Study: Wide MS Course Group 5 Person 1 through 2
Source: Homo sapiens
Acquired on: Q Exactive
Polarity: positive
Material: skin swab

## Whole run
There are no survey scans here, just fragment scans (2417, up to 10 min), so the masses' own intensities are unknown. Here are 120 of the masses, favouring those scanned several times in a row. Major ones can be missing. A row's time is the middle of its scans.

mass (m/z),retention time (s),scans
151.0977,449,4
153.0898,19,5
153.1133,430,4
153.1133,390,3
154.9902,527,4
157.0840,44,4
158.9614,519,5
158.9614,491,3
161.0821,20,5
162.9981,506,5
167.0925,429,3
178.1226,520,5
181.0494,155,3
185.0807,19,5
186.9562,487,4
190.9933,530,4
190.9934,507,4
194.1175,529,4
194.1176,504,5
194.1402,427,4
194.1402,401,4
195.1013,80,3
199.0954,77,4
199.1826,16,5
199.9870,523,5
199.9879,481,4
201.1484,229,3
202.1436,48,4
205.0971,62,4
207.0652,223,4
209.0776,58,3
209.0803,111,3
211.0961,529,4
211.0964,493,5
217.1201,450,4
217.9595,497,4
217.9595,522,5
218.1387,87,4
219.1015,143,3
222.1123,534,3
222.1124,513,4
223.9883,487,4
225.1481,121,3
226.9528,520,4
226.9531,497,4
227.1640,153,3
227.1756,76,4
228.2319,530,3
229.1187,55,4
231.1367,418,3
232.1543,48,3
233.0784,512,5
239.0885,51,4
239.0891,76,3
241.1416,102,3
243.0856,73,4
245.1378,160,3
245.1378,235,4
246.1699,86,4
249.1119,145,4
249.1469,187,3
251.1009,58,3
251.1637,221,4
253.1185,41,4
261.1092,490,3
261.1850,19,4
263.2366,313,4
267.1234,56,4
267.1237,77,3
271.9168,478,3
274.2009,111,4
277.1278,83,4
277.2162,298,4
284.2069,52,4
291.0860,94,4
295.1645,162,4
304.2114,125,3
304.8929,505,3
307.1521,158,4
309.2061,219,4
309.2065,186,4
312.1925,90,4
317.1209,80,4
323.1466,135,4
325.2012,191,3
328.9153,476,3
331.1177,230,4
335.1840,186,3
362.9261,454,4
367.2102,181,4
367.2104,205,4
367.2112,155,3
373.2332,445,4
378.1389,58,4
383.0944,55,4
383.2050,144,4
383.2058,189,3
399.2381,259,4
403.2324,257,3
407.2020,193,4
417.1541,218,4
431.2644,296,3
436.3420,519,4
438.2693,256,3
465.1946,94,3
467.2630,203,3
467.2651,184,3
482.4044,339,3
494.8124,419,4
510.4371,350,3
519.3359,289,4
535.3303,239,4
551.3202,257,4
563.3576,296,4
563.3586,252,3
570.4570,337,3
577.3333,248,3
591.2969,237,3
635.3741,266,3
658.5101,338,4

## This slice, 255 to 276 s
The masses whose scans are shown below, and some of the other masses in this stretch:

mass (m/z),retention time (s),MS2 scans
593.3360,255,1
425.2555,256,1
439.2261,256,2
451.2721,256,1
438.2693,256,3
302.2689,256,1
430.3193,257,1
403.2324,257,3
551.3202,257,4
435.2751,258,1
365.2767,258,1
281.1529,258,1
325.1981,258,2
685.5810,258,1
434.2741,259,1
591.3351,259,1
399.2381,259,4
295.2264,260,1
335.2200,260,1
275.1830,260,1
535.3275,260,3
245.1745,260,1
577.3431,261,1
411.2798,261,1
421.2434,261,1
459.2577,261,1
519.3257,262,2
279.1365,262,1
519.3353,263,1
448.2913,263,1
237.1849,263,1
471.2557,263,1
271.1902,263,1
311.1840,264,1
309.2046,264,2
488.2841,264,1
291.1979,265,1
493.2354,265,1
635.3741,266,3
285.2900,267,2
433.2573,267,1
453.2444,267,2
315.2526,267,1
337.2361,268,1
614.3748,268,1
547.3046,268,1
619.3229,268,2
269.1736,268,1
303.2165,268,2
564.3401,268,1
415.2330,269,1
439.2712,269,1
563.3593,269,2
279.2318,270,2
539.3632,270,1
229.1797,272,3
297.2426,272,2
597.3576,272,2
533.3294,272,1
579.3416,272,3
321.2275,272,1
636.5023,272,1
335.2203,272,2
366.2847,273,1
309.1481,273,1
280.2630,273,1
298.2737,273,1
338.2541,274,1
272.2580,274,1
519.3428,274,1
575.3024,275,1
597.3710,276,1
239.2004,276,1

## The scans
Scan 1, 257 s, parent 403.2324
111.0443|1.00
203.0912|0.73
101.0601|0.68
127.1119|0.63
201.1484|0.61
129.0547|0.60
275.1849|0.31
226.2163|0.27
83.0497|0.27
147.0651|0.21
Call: Fragment formulas: 203.0912 C9H15O5+, 111.0443 C6H7O2+. Likely formula C20H34O8 ([M+H]+, ion C20H35O8+).

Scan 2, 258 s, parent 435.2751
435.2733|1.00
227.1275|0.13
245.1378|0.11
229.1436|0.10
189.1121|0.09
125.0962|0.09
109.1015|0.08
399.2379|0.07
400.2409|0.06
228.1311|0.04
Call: Low-mass fragments fit 109.1015 C8H13+. No formula scored well. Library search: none.

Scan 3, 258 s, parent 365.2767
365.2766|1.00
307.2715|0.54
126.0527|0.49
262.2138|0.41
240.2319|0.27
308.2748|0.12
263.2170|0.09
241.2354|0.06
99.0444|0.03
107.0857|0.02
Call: Fragments: 307.2715 C17H36N2NaO+, 126.0527 C4H9NNaO2+. [M+Na]+ of C19H38N2O3; probably Lauramidopropyl betaine, CCCCCCCCCCCC(=O)NCCC[N+](C)(C)CC(=O)[O-] or a near isomer.

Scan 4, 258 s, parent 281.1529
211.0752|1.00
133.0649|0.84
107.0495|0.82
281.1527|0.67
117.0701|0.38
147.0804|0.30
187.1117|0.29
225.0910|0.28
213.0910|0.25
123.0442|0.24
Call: Mass differences fit C4H8 to 225.0910, C5H8 to 213.0910. Assigned ions: 211.0752 C14H11O2+, 187.1117 C13H15O+, 147.0804 C10H11O+, 133.0649 C9H9O+, 117.0701 C9H9+, 107.0495 C7H7O+. Likely formula C19H20O2 ([M+H]+, ion C19H21O2+).
Candidates for C19H20O2 [M+H]+, with the chance of each: 0.46 Oc1ccc2cc1Oc1ccc(cc1)CCCC=CCC2; 0.54 other

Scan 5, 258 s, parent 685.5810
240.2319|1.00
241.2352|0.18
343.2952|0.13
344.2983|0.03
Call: Assigned product ions: 343.2952 C19H39N2O3+, 240.2319 C15H30NO+. The ion is C38H77N4O6+.

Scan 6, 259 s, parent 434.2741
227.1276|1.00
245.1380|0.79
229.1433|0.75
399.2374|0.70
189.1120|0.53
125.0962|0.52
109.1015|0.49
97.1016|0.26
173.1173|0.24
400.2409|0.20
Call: Mass differences fit H2O + NH3 to 399.2374. Fragment formulas: 245.1380 C12H21O5+, 229.1433 C12H21O4+, 227.1276 C12H19O4+. Likely formula C21H36O8 ([M+NH4]+, ion C21H40NO8+).

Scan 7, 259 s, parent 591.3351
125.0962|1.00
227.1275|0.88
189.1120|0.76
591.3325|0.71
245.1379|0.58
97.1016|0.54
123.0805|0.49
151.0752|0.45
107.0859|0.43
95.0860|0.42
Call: Low-mass fragments fit 107.0859 C8H11+, 97.1016 C7H13+, 95.0860 C7H11+. No formula scored well. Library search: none.

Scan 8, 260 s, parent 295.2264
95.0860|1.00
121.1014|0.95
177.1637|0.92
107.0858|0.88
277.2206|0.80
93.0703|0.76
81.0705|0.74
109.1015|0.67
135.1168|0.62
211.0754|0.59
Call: Peaks explained: 177.1637 C13H21+, 121.1014 C9H13+, 107.0858 C8H11+, 95.0860 C7H11+. Likely formula C18H30O3 ([M+H]+, ion C18H31O3+).

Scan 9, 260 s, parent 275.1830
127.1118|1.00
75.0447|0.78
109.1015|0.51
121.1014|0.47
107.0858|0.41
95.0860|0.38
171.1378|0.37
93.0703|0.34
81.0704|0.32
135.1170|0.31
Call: Low-mass fragments fit 121.1014 C9H13+, 109.1015 C8H13+, 107.0858 C8H11+, 95.0860 C7H11+, 75.0447 C3H7O2+. No formula scored well. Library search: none.

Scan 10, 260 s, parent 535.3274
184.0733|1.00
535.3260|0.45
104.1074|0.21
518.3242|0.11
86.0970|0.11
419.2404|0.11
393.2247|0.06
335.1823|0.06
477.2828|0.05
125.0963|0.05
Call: Low-mass fragments fit 104.1074 C5H14NO+, 86.0970 C5H12N+. Possible markers: 104.1074 (choline). No formula scored well. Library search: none.

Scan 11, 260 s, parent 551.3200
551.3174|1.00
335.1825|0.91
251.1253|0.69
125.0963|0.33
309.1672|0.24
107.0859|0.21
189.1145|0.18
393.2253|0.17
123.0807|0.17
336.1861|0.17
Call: Low-mass fragments fit 107.0859 C8H11+. No formula scored well. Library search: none.

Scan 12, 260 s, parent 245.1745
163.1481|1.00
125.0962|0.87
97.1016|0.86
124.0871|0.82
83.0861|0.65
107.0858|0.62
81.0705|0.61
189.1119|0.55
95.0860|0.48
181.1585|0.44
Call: Fragments: 163.1481 C12H19+, 97.1016 C7H13+. Formula C13H24O4, ion [M+H]+. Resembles Brassylic acid (O=C(O)CCCCCCCCCCCC(=O)O) but not peak for peak; possibly an isomer. In shorthand, FA 13:1;O2. The spectrum does not place double bonds or branches.

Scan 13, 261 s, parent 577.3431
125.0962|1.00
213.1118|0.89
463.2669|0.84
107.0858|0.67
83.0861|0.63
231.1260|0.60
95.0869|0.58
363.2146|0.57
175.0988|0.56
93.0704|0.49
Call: Low-mass fragments fit 107.0858 C8H11+, 93.0704 C7H9+, 83.0861 C6H11+. No formula scored well. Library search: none.

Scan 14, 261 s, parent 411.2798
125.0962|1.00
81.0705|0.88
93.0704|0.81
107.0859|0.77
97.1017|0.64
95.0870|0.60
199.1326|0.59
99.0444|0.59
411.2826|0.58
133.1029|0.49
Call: Low-mass fragments fit 107.0859 C8H11+, 99.0444 C5H7O2+, 97.1017 C7H13+, 93.0704 C7H9+, 81.0705 C6H9+. No formula scored well. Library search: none.

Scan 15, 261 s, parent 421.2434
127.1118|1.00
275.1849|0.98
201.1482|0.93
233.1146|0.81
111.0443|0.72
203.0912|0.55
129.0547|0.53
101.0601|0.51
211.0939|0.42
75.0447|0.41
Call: Mass differences fit C6H10O4 to 275.1849. Tentative composition C20H37O9+. This ion alone may not settle the call.

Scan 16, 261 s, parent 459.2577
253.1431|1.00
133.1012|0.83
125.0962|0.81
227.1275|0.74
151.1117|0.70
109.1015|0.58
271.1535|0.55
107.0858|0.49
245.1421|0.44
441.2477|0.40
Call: Assigned ions: 253.1431 C14H21O4+, 227.1275 C12H19O4+, 151.1117 C10H15O+, 133.1012 C10H13+. The ion is C23H39O9+.

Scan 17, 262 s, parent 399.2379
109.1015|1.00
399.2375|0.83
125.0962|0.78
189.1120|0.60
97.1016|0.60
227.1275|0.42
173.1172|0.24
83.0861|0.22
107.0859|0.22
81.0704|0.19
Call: Comes out with scan 6, and together they fit one molecule, C21H36O8, as [M+NH4]+ there and [M+H-H2O]+ here. The ion is then C21H35O7+.

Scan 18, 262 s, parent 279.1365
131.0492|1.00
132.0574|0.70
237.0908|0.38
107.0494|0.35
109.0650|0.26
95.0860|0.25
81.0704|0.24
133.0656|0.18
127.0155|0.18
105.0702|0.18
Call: Mass differences fit C3H6 to 237.0908. Low-mass fragments fit 109.0650 C7H9O+, 107.0494 C7H7O+, 105.0702 C8H9+, 95.0860 C7H11+, 81.0704 C6H9+. Candidate ion formulas, none certain: C19H19O2+ 0.21; C11H23N2O4S+ 0.16. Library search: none.

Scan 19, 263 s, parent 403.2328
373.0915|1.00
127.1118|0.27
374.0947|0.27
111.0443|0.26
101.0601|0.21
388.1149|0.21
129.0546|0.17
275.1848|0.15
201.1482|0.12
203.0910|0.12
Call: Assigned product ions: 275.1848 C14H27O5+, 201.1482 C11H21O3+, 129.0546 C6H9O3+, 127.1118 C8H15O+, 111.0443 C6H7O2+, 101.0601 C5H9O2+. Tentative composition C20H35O8+.

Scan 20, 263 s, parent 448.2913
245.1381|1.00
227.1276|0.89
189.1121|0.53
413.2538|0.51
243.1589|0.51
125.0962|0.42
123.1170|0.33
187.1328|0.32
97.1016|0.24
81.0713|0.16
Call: Mass differences fit H2O + NH3 to 413.2538. Assigned ions: 413.2538 C22H37O7+, 245.1381 C12H21O5+, 227.1276 C12H19O4+, 189.1121 C9H17O4+. Tentative composition C22H42NO8+.

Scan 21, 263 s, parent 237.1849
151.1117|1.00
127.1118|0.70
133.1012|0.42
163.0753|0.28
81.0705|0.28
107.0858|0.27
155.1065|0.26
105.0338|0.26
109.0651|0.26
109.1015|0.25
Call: Peaks explained: 151.1117 C10H15O+, 127.1118 C8H15O+. The ion is C15H25O2+.

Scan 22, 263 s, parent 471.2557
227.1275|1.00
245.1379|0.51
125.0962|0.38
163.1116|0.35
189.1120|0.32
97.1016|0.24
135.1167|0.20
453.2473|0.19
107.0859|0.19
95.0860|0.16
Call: Mass differences fit H2O to 453.2473. Assigned product ions: 245.1379 C12H21O5+, 227.1275 C12H19O4+, 189.1120 C9H17O4+, 163.1116 C11H15O+. Likely formula C24H38O9 ([M+H]+, ion C24H39O9+).

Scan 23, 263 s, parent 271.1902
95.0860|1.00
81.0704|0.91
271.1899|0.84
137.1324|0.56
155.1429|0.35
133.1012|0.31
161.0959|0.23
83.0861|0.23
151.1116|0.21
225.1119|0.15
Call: Peaks explained: 155.1429 C10H19O+, 137.1324 C10H17+, 95.0860 C7H11+, 81.0704 C6H9+. Likely formula C15H26O4 ([M+H]+, ion C15H27O4+).

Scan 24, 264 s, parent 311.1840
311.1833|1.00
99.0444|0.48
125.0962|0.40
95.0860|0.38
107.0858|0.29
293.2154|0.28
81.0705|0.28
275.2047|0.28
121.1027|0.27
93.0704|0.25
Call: Low-mass fragments fit 107.0858 C8H11+, 99.0444 C5H7O2+, 95.0860 C7H11+, 93.0704 C7H9+, 81.0705 C6H9+. Candidate ion formulas, none certain: C17H27O5+ 0.11. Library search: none. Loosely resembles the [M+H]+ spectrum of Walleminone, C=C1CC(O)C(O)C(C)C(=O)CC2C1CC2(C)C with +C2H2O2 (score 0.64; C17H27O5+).

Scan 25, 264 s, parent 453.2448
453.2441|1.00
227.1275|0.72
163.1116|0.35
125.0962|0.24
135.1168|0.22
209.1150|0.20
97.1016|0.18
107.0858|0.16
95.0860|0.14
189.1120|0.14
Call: Appears at about the same time as scan 22, and together they fit one molecule, C24H38O9, as [M+H]+ there and [M+H-H2O]+ here. Without that clue: Tentative composition C22H38NaO8+. This ion alone may not settle the call.

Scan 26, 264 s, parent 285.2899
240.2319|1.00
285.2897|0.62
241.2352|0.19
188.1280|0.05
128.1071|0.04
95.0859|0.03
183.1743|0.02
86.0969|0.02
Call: Mass differences fit C2H7N to 240.2319. Tentatively N-[3-(Dimethylamino)propyl]dodecanamide, CCCCCCCCCCCC(=O)NCCCN(C)C or a related isomer (C17H36N2O, [M+H]+).

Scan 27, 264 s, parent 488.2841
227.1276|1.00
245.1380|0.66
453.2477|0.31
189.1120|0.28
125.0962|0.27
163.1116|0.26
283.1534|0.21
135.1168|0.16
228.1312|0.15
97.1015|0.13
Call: Elutes with scan 22, and together they fit one molecule, C24H38O9, as [M+H]+ there and [M+NH4]+ here. Without that clue: Mass differences fit H2O + NH3 to 453.2477. Candidate ion formulas, none certain: C24H42NO9+ 0.63. The first would be C24H38O9 as [M+NH4]+. Assuming C24H42NO9+: fragments: 453.2477 C24H37O8+, 245.1380 C12H21O5+, 227.1276 C12H19O4+. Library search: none.

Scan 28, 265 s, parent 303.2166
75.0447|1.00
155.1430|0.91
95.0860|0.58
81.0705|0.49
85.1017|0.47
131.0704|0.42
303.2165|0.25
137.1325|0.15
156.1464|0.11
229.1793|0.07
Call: Assigned product ions: 155.1430 C10H19O+, 75.0447 C3H7O2+. Tentative composition C16H31O5+.

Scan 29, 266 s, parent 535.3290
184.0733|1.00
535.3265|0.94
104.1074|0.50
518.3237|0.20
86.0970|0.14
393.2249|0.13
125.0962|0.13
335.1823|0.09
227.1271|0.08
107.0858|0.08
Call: Low-mass fragments fit 107.0858 C8H11+, 104.1074 C5H14NO+, 86.0970 C5H12N+. Possible markers: 104.1074 (choline). No formula scored well. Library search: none.

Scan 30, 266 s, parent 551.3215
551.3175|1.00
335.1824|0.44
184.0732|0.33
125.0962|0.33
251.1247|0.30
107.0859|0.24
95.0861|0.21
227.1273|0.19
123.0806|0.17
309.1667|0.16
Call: Low-mass fragments fit 107.0859 C8H11+, 95.0861 C7H11+. No formula scored well. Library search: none.

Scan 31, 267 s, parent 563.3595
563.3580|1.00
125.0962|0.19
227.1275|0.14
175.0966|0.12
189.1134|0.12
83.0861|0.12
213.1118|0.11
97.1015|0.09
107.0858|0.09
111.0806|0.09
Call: Low-mass fragments fit 111.0806 C7H11O+, 107.0858 C8H11+, 97.1015 C7H13+, 83.0861 C6H11+. Candidate ion formulas, none certain: C32H51O8+ 0.16. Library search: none.

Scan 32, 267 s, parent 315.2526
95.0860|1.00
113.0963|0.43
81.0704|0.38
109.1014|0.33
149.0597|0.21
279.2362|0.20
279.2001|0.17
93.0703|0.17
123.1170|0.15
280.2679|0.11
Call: Assigned product ions: 123.1170 C9H15+, 113.0963 C7H13O+, 109.1014 C8H13+, 95.0860 C7H11+, 93.0703 C7H9+, 81.0704 C6H9+. Likely formula C18H34O4 ([M+H]+, ion C18H35O4+).

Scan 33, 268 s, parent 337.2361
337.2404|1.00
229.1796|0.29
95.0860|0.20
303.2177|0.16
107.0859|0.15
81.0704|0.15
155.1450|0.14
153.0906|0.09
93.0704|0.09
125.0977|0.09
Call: Low-mass fragments fit 107.0859 C8H11+, 95.0860 C7H11+, 93.0704 C7H9+, 81.0704 C6H9+. No formula scored well. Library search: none.

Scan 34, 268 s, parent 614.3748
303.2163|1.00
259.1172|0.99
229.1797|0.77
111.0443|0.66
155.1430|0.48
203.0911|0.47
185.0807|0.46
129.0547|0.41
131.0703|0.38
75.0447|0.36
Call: Fragment formulas: 303.2163 C16H31O5+, 259.1172 C12H19O6+. Likely formula C28H52O13 ([M+NH4]+, ion C28H56NO13+). Likely class: Glycerolipids.

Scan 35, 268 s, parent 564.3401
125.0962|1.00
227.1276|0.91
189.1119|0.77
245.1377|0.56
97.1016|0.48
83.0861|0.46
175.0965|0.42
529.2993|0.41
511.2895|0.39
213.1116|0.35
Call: Assigned ions: 227.1276 C12H19O4+, 189.1119 C9H17O4+. Likely formula C27H46O11 ([M+NH4]+, ion C27H50NO11+).

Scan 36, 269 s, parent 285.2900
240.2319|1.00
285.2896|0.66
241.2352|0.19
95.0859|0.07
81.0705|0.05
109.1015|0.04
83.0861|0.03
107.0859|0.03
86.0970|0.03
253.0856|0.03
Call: Mass differences fit C2H7N to 240.2319. Fragment formulas: 240.2319 C15H30NO+, 95.0859 C7H11+, 81.0705 C6H9+. [M+H]+ of C17H36N2O; probably N-[3-(Dimethylamino)propyl]dodecanamide, CCCCCCCCCCCC(=O)NCCCN(C)C or a near isomer.

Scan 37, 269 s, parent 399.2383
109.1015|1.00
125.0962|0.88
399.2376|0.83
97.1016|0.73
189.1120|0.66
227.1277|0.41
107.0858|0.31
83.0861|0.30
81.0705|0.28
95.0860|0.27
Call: Comes out with scan 6, and the two masses fit one molecule, C21H36O8, as [M+NH4]+ there and [M+H-H2O]+ here. The ion is then C21H35O7+.

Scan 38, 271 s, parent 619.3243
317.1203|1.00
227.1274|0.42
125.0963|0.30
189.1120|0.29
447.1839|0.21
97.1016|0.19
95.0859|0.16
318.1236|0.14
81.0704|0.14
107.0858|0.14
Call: Low-mass fragments fit 107.0858 C8H11+, 97.1016 C7H13+, 95.0859 C7H11+, 81.0704 C6H9+. No formula scored well. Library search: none.

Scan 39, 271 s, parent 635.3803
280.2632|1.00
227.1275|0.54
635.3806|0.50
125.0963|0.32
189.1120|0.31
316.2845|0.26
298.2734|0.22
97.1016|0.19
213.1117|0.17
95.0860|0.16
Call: Low-mass fragments fit 97.1016 C7H13+, 95.0860 C7H11+. No formula scored well. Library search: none.

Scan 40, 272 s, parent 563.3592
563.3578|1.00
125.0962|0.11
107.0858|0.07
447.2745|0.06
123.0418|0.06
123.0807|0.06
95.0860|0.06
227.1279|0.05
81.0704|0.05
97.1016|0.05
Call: Low-mass fragments fit 107.0858 C8H11+, 97.1016 C7H13+, 95.0860 C7H11+, 81.0704 C6H9+. No formula scored well. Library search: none.

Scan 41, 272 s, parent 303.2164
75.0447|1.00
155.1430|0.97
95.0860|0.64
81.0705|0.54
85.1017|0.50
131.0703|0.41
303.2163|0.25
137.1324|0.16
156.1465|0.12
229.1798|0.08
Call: Assigned product ions: 155.1430 C10H19O+, 131.0703 C6H11O3+, 95.0860 C7H11+, 85.1017 C6H13+, 81.0705 C6H9+, 75.0447 C3H7O2+. Tentative composition C16H31O5+.

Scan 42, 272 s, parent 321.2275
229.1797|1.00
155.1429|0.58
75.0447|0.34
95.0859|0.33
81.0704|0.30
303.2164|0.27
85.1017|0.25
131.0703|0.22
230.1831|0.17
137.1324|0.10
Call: Mass differences fit H2O to 303.2164. Fragments: 303.2164 C16H31O5+, 229.1797 C13H25O3+, 155.1429 C10H19O+, 95.0859 C7H11+, 81.0704 C6H9+, 75.0447 C3H7O2+. Tentatively [3-(2,3-dihydroxypropoxy)-2-hydroxypropyl] decanoate, CCCCCCCCCC(=O)OCC(O)COCC(O)CO (C16H32O6, [M+H]+).
Candidates for C16H32O6 [M+H]+, with the chance of each: 0.52 [3-(2,3-dihydroxypropoxy)-2-hydroxypropyl] decanoate, CCCCCCCCCC(=O)OCC(O)COCC(O)CO; 0.06 [2-(2,3-dihydroxypropoxy)-3-hydroxypropyl] decanoate, CCCCCCCCCC(=O)OCC(CO)OCC(O)CO; 0.42 other

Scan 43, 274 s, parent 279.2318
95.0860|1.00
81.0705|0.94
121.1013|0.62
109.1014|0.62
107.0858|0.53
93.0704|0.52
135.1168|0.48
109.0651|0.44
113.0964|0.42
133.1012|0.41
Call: Elutes with scan 32, and together they fit one molecule, C18H34O4, as [M+H]+ there and [M+H-2H2O]+ here. Going by this scan only: Fragments: 121.1013 C9H13+, 109.1014 C8H13+, 107.0858 C8H11+, 95.0860 C7H11+, 93.0704 C7H9+, 81.0705 C6H9+. Level 3: C18H30O2 | [M+H]+ | FA 18:3 or isomer. Double-bond position and branching are not determined.

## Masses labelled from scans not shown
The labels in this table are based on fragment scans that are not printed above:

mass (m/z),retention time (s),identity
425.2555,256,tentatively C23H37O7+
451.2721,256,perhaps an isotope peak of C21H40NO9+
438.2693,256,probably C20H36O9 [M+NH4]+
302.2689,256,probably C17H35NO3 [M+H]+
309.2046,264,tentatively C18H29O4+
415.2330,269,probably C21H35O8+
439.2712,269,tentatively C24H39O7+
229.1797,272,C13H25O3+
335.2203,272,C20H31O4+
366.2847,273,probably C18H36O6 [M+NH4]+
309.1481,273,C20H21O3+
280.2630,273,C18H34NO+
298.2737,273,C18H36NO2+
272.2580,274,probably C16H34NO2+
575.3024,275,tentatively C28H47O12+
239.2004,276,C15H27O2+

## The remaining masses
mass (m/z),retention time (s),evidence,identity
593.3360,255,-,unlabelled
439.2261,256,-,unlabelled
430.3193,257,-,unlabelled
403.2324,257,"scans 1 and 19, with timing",probably [M+H-H2O]+ of the molecule that gives 438.2693 (C20H36O9)
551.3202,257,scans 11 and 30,unlabelled
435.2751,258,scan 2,unlabelled
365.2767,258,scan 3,"likely Lauramidopropyl betaine or an isomer, C19H38N2O3 [M+Na]+, usually a lab contaminant"
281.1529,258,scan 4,probably C19H20O2 [M+H]+
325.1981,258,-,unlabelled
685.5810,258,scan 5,C38H77N4O6+
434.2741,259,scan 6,probably C21H36O8 [M+NH4]+
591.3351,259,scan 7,unlabelled
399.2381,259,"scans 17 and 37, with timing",probably [M+H-H2O]+ of the molecule that gives 434.2741 (C21H36O8)
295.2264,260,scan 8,probably C18H30O3 [M+H]+
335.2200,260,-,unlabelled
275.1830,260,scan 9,unlabelled
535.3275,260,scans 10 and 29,unlabelled
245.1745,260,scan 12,"tentatively Brassylic acid or an isomer, C13H24O4 [M+H]+, usually a lab contaminant"
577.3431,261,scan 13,unlabelled
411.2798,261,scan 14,unlabelled
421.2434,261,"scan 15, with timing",probably [M+H]+ of the molecule that gives 438.2693 (C20H36O9)
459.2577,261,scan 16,C23H39O9+
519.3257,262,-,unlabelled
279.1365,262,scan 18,unlabelled
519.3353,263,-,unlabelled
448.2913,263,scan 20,tentatively C22H42NO8+
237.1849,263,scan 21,C15H25O2+
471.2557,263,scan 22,probably C24H38O9 [M+H]+
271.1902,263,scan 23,probably C15H26O4 [M+H]+
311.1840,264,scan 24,unlabelled
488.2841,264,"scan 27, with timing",probably [M+NH4]+ of the molecule that gives 471.2557 (C24H38O9)
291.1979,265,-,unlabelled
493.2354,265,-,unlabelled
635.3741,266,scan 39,unlabelled
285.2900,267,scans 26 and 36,"likely N-[3-(Dimethylamino)propyl]dodecanamide or an isomer, C17H36N2O [M+H]+, usually a lab contaminant"
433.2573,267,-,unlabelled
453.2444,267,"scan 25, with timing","tentatively C22H38NaO8+, though it may just be [M+H-H2O]+ of the molecule that gives 471.2557 (C24H38O9)"
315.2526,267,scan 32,probably C18H34O4 [M+H]+
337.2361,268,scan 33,unlabelled
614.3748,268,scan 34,probably C28H52O13 [M+NH4]+
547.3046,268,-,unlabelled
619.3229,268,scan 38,unlabelled
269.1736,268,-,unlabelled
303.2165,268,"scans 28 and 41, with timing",probably [M+H-H2O]+ of the molecule that gives 321.2275 (C16H32O6)
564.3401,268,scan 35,probably C27H46O11 [M+NH4]+
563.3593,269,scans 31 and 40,unlabelled
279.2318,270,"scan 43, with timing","tentatively FA 18:3 or an isomer, C18H30O2 [M+H]+, though it may just be [M+H-2H2O]+ of the molecule that gives 315.2526 (C18H34O4)"
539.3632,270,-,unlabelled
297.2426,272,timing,probably [M+H-H2O]+ of the molecule that gives 315.2526 (C18H34O4)
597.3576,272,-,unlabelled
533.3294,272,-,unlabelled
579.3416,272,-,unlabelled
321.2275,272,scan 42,"tentatively [3-(2,3-dihydroxypropoxy)-2-hydroxypropyl] decanoate, C16H32O6 [M+H]+"
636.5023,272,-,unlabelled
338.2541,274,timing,probably [M+NH4]+ of the molecule that gives 321.2275 (C16H32O6)
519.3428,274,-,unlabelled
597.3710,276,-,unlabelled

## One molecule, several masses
- At 256 s, 3 masses probably come from one molecule, C20H36O9: 438.2693 [M+NH4]+, 421.2434 [M+H]+ and 403.2324 [M+H-H2O]+.
- At 259 s, 2 masses probably come from one molecule, C21H36O8: 434.2741 [M+NH4]+ and 399.2381 [M+H-H2O]+.
- At 263 s, 2 masses probably come from one molecule, C24H38O9: 471.2557 [M+H]+ and 488.2841 [M+NH4]+.
- At 267 s, 2 masses probably come from one molecule, C18H34O4: 315.2526 [M+H]+ and 297.2426 [M+H-H2O]+.
- At 272 s, 3 masses probably come from one molecule, tentatively [3-(2,3-dihydroxypropoxy)-2-hydroxypropyl] decanoate (C16H32O6): 321.2275 [M+H]+, 338.2541 [M+NH4]+ and 303.2165 [M+H-H2O]+.